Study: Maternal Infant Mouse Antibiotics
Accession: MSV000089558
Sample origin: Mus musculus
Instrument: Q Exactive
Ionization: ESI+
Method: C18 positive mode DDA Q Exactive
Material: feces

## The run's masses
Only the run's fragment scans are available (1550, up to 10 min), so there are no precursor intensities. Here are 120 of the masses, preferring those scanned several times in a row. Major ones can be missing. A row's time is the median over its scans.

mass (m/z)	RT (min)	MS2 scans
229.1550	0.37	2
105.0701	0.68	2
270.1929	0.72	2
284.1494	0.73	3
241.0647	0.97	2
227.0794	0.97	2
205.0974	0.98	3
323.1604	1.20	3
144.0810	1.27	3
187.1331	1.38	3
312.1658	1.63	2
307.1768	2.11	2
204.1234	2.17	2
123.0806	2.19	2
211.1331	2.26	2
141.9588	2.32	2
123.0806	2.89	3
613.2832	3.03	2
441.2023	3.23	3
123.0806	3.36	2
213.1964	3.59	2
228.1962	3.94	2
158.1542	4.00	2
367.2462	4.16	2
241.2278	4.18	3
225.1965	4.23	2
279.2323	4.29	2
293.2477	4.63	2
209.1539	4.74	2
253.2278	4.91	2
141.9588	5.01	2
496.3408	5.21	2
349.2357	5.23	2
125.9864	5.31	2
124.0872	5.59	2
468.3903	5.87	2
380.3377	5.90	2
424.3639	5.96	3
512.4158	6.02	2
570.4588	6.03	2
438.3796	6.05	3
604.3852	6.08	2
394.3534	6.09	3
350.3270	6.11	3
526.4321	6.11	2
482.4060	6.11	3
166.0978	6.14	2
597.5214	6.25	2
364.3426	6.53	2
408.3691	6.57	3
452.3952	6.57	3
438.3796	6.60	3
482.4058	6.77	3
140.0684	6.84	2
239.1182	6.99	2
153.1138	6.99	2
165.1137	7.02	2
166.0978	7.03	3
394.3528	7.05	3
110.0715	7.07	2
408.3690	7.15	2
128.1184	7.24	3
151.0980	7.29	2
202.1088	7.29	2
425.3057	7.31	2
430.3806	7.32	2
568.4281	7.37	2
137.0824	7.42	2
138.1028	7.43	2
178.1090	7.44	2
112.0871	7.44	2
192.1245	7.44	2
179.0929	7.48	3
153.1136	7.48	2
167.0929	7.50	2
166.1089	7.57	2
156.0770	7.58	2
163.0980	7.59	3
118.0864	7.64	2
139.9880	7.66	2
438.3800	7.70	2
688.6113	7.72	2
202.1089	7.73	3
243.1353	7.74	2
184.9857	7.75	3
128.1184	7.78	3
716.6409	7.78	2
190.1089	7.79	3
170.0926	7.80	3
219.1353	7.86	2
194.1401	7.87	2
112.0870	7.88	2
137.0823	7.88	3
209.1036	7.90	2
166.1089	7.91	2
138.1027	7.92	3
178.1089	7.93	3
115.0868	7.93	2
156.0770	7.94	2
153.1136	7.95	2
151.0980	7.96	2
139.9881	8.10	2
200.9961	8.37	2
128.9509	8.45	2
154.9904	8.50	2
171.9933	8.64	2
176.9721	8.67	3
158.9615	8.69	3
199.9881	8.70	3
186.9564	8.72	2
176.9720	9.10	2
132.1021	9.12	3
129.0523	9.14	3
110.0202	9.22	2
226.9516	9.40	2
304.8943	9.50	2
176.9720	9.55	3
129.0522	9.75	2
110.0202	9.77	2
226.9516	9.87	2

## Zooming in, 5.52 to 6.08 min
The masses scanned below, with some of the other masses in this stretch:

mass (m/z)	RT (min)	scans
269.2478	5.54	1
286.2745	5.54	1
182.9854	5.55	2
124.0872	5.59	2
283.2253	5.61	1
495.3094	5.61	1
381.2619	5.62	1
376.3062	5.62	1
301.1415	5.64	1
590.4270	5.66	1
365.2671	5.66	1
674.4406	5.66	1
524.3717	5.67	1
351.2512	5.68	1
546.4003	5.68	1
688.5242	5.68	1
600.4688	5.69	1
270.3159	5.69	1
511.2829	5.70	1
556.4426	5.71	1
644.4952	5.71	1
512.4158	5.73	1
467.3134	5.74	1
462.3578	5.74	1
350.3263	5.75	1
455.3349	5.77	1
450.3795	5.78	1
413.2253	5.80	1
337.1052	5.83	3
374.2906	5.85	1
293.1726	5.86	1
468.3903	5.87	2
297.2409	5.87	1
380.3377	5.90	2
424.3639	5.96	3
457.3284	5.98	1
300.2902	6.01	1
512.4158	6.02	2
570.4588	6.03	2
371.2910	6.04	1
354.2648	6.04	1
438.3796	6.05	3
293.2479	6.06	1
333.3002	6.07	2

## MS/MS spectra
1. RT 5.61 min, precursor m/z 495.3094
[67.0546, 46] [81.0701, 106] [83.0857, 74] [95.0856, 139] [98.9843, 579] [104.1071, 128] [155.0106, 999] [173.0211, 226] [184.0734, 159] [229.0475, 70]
Ion C24H48O8P+, likely [M+H]+ of C24H47O8P; structure open. Estimated probability 0.96.

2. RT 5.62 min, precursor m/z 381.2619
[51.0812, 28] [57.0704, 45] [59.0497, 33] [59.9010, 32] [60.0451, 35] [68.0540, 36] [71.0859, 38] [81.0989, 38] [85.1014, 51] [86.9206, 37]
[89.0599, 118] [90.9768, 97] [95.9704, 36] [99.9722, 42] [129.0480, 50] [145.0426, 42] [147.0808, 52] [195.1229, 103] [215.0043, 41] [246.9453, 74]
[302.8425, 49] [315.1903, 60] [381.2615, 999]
The ion is C20H38NaO5+. Another ion of the same compound would help confirm this.

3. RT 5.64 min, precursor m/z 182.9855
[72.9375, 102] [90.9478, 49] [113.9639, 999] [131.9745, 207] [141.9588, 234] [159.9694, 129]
Likely inorganic or metal-containing ion. Estimated probability 0.80.

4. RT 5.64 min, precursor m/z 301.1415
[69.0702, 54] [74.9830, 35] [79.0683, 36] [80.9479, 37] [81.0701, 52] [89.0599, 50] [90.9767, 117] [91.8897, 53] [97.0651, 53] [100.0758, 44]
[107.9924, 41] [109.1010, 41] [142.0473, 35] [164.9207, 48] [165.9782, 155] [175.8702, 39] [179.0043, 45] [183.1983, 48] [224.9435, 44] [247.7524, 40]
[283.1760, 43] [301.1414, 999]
Best ion formula, uncertain: C16H22NaO4+. A better scan would help confirm this.

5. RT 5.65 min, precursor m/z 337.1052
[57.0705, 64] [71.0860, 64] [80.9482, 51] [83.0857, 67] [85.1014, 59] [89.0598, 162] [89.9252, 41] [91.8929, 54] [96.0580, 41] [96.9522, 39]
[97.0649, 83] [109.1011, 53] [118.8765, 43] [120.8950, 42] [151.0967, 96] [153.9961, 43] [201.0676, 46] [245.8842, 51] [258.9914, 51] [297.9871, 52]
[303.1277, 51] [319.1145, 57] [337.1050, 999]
Best ion formula, uncertain: C18H18NaO5+. A better scan would help confirm this.

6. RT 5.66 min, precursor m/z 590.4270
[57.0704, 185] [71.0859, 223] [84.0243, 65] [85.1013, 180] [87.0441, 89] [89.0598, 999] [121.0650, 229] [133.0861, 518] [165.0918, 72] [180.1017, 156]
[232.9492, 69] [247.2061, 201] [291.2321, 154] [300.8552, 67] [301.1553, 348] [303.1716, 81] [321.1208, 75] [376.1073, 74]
Tentatively CCCCCCCCCc1ccc(OCCOCCOCCOCCOCCOCCOCCOCCO)cc1 or a related isomer (C31H56O9, [M+NH4]+). Estimated probability 0.52.
Structure candidates for C31H56O9 [M+NH4]+, most likely first:
CCCCCCCCCc1ccc(OCCOCCOCCOCCOCCOCCOCCOCCO)cc1, p=0.42
CCCCCCC(C)(C)c1ccc(OCCOCCOCCOCCOCCOCCOCCOCCO)cc1, p=0.07
CCC(C)CCC(CC)c1ccc(OCCOCCOCCOCCOCCOCCOCCOCCO)cc1, p=0.03
not listed, p=0.48

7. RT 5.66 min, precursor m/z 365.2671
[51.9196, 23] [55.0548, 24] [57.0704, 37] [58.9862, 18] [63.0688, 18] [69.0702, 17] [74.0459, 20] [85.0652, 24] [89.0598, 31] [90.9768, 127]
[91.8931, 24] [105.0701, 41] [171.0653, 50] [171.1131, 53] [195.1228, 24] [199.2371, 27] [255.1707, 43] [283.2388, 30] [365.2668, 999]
Best ion formula, uncertain: C20H38NaO4+. Another ion of the same compound would help confirm this.

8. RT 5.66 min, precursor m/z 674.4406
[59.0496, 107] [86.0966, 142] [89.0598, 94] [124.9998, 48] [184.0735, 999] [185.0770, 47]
Best ion formula, uncertain: C35H65NO9P+. Estimated probability 0.84. Likely class: Glycerophospholipids.

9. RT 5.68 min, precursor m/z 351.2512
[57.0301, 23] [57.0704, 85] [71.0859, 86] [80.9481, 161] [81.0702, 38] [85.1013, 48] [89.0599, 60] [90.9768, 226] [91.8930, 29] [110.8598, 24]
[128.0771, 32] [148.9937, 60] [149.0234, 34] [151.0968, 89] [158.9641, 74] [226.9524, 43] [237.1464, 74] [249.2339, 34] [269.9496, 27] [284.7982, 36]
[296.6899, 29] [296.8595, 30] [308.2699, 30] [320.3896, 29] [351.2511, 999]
The ion is C19H36NaO4+. A better scan would help confirm this.

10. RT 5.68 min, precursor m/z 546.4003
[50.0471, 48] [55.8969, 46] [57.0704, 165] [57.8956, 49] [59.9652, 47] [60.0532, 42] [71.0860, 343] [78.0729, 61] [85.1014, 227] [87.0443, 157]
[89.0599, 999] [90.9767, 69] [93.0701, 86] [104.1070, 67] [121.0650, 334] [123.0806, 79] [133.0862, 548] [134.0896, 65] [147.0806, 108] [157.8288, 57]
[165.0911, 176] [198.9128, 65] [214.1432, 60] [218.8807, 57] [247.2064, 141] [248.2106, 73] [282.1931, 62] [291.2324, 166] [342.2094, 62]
Ion C29H56NO8+, likely [M+NH4]+ of C29H52O8; structure open. Estimated probability 0.95. Likely class: Phenol ethers.
Structure candidates for C29H52O8 [M+NH4]+, most likely first:
CCCCCCCCCc1ccc(OCCOCCOCCOCCOCCOCCOCCO)cc1, p=0.49
CCCCCCC(C)(C)c1ccc(OCCOCCOCCOCCOCCOCCOCCO)cc1, p=0.06
CCC(C)CCC(CC)c1ccc(OCCOCCOCCOCCOCCOCCOCCO)cc1, p=0.05
CC(C)CCCCCCc1ccc(OCCOCCOCCOCCOCCOCCOCCO)cc1, p=0.03
not listed, p=0.37

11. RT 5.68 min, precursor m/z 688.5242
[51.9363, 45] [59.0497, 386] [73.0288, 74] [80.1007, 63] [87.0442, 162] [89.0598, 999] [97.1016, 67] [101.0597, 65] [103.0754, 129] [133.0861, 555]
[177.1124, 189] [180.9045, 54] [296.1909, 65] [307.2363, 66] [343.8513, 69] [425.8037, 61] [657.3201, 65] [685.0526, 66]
Tentatively CCCCCCCCCCCCOCCOCCOCCOCCOCCOCCOCCOCCOCCOCCOCCO or a related isomer (C34H70O12, [M+NH4]+). Estimated probability 0.62. Likely class: Organooxygen compounds.

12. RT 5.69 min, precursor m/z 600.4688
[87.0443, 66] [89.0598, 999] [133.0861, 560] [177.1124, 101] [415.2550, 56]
Likely Polidocanol, CCCCCCCCCCCCOCCOCCOCCOCCOCCOCCOCCOCCOCCO or a close isomer (C30H62O10, [M+NH4]+). Estimated probability 0.85.

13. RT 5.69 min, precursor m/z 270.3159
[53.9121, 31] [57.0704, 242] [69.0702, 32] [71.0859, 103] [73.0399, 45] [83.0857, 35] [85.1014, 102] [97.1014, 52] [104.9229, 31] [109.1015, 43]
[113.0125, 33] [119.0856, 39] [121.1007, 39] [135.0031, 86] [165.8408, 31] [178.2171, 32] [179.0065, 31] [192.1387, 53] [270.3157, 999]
The ion is C18H40N+. Estimated probability 0.98. Likely class: Organonitrogen compounds. A better scan would help confirm this.

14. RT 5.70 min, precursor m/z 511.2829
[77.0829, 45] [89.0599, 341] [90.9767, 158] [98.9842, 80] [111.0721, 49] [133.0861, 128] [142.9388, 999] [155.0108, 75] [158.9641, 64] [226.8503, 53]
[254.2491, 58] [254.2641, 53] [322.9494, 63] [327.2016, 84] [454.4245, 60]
Ion C29H44KO5+, likely [M+K]+ of C29H44O5; structure open. Estimated probability 0.88. Likely class: Prenol lipids. Another ion of the same compound would help confirm this.

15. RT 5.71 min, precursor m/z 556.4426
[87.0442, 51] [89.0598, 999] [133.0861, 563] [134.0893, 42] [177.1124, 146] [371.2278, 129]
Likely Octaethylene glycol monododecyl ether, CCCCCCCCCCCCOCCOCCOCCOCCOCCOCCOCCOCCO or a close isomer (C28H58O9, [M+NH4]+). Estimated probability 0.73. Likely class: Organooxygen compounds.

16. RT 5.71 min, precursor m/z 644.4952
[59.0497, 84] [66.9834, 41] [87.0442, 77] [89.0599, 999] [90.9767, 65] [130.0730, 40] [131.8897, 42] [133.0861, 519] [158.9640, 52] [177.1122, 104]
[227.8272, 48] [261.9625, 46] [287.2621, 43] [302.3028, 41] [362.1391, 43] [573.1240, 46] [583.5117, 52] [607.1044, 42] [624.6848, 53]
Tentatively CCCCCCCCCCCCOCCOCCOCCOCCOCCOCCOCCOCCOCCOCCO or a related isomer (C32H66O11, [M+NH4]+). Estimated probability 0.64.

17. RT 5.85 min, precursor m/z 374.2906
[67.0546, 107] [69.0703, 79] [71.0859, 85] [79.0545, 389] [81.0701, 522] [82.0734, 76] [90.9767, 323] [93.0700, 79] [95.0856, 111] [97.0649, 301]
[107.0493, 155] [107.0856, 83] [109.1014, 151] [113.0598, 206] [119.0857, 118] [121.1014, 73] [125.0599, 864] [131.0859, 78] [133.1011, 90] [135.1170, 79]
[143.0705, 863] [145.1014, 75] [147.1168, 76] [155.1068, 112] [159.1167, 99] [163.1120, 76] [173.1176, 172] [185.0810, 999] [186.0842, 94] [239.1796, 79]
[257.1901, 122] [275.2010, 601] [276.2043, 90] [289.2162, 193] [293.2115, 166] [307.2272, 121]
Best ion formula, uncertain: C20H40NO5+. Estimated probability 0.80.

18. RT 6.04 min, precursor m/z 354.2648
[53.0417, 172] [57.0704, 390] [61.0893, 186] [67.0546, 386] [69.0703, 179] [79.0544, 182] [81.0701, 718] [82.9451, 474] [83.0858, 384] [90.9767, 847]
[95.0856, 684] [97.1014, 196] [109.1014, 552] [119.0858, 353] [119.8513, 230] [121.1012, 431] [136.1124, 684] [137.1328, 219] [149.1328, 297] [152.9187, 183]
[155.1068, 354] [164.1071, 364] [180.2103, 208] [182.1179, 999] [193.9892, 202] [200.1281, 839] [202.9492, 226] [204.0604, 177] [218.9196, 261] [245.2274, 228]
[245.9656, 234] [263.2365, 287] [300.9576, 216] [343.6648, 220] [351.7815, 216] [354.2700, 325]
Best ion formula, uncertain: C20H36NO4+. Estimated probability 0.84.

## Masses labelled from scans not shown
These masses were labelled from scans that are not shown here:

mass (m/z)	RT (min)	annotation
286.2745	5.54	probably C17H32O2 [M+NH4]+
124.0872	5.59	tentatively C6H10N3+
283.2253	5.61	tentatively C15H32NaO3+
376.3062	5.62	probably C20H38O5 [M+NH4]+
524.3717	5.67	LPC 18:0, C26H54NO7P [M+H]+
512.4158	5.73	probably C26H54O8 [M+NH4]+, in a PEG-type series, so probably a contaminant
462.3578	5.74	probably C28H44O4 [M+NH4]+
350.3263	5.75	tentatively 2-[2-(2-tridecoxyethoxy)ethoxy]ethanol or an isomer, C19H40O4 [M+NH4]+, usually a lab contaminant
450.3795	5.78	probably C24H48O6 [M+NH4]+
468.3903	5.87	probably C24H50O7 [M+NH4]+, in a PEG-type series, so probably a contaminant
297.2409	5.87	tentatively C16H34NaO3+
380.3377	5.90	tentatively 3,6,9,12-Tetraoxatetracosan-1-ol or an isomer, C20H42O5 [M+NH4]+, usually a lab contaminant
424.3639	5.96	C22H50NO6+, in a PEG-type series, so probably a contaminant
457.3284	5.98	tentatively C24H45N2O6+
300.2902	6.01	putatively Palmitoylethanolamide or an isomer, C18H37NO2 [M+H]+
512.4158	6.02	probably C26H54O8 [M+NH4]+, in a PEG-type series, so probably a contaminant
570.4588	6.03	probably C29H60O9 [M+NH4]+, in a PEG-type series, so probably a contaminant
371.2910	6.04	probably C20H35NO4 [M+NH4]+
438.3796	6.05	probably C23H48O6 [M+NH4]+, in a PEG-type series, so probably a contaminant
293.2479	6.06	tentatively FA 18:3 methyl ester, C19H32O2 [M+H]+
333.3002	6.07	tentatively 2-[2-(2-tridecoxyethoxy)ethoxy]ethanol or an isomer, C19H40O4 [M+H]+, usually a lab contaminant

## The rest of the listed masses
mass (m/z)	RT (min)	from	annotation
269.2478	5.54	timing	probably [M+H]+ of the molecule that gives 286.2745 (C17H32O2)
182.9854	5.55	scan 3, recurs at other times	probably an inorganic or metal-containing ion (perhaps background, or a peak's tail)
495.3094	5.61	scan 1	probably C24H47O8P [M+H]+
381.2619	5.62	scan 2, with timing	probably [M+Na]+ of the molecule that gives 376.3062 (C20H38O5)
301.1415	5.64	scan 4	tentatively C16H22NaO4+
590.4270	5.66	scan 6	tentatively CCCCCCCCCc1ccc(OCCOCCOCCOCCOCCOCCOCCOCCO)cc1 or an isomer, C31H56O9 [M+NH4]+, usually a lab contaminant
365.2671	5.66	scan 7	tentatively C20H38NaO4+
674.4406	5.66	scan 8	tentatively C35H65NO9P+
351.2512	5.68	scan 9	probably C19H36NaO4+
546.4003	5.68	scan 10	probably C29H52O8 [M+NH4]+
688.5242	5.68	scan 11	tentatively CCCCCCCCCCCCOCCOCCOCCOCCOCCOCCOCCOCCOCCOCCOCCO or an isomer, C34H70O12 [M+NH4]+, usually a lab contaminant
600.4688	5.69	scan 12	likely Polidocanol or an isomer, C30H62O10 [M+NH4]+, usually a lab contaminant
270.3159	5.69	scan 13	probably C18H40N+
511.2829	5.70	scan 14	probably C29H44O5 [M+K]+
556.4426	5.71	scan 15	likely Octaethylene glycol monododecyl ether or an isomer, C28H58O9 [M+NH4]+, usually a lab contaminant
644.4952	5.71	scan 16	tentatively CCCCCCCCCCCCOCCOCCOCCOCCOCCOCCOCCOCCOCCOCCO or an isomer, C32H66O11 [M+NH4]+, usually a lab contaminant
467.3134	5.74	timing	probably [M+Na]+ of the molecule that gives 462.3578 (C28H44O4)
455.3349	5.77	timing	probably [M+Na]+ of the molecule that gives 450.3795 (C24H48O6)
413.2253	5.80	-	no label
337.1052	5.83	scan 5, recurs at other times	tentatively C18H18NaO5+ (perhaps background, or a peak's tail)
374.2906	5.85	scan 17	tentatively C20H40NO5+
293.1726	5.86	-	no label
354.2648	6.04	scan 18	tentatively C20H36NO4+

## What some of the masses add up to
- At 5.54 min, 2 masses probably come from one molecule, C17H32O2: 286.2745 [M+NH4]+ and 269.2478 [M+H]+.
- At 5.62 min, 2 masses probably come from one molecule, C20H38O5: 376.3062 [M+NH4]+ and 381.2619 [M+Na]+.
- At 5.74 min, 2 masses probably come from one molecule, C28H44O4: 462.3578 [M+NH4]+ and 467.3134 [M+Na]+.
- At 5.78 min, 2 masses probably come from one molecule, C24H48O6: 450.3795 [M+NH4]+ and 455.3349 [M+Na]+.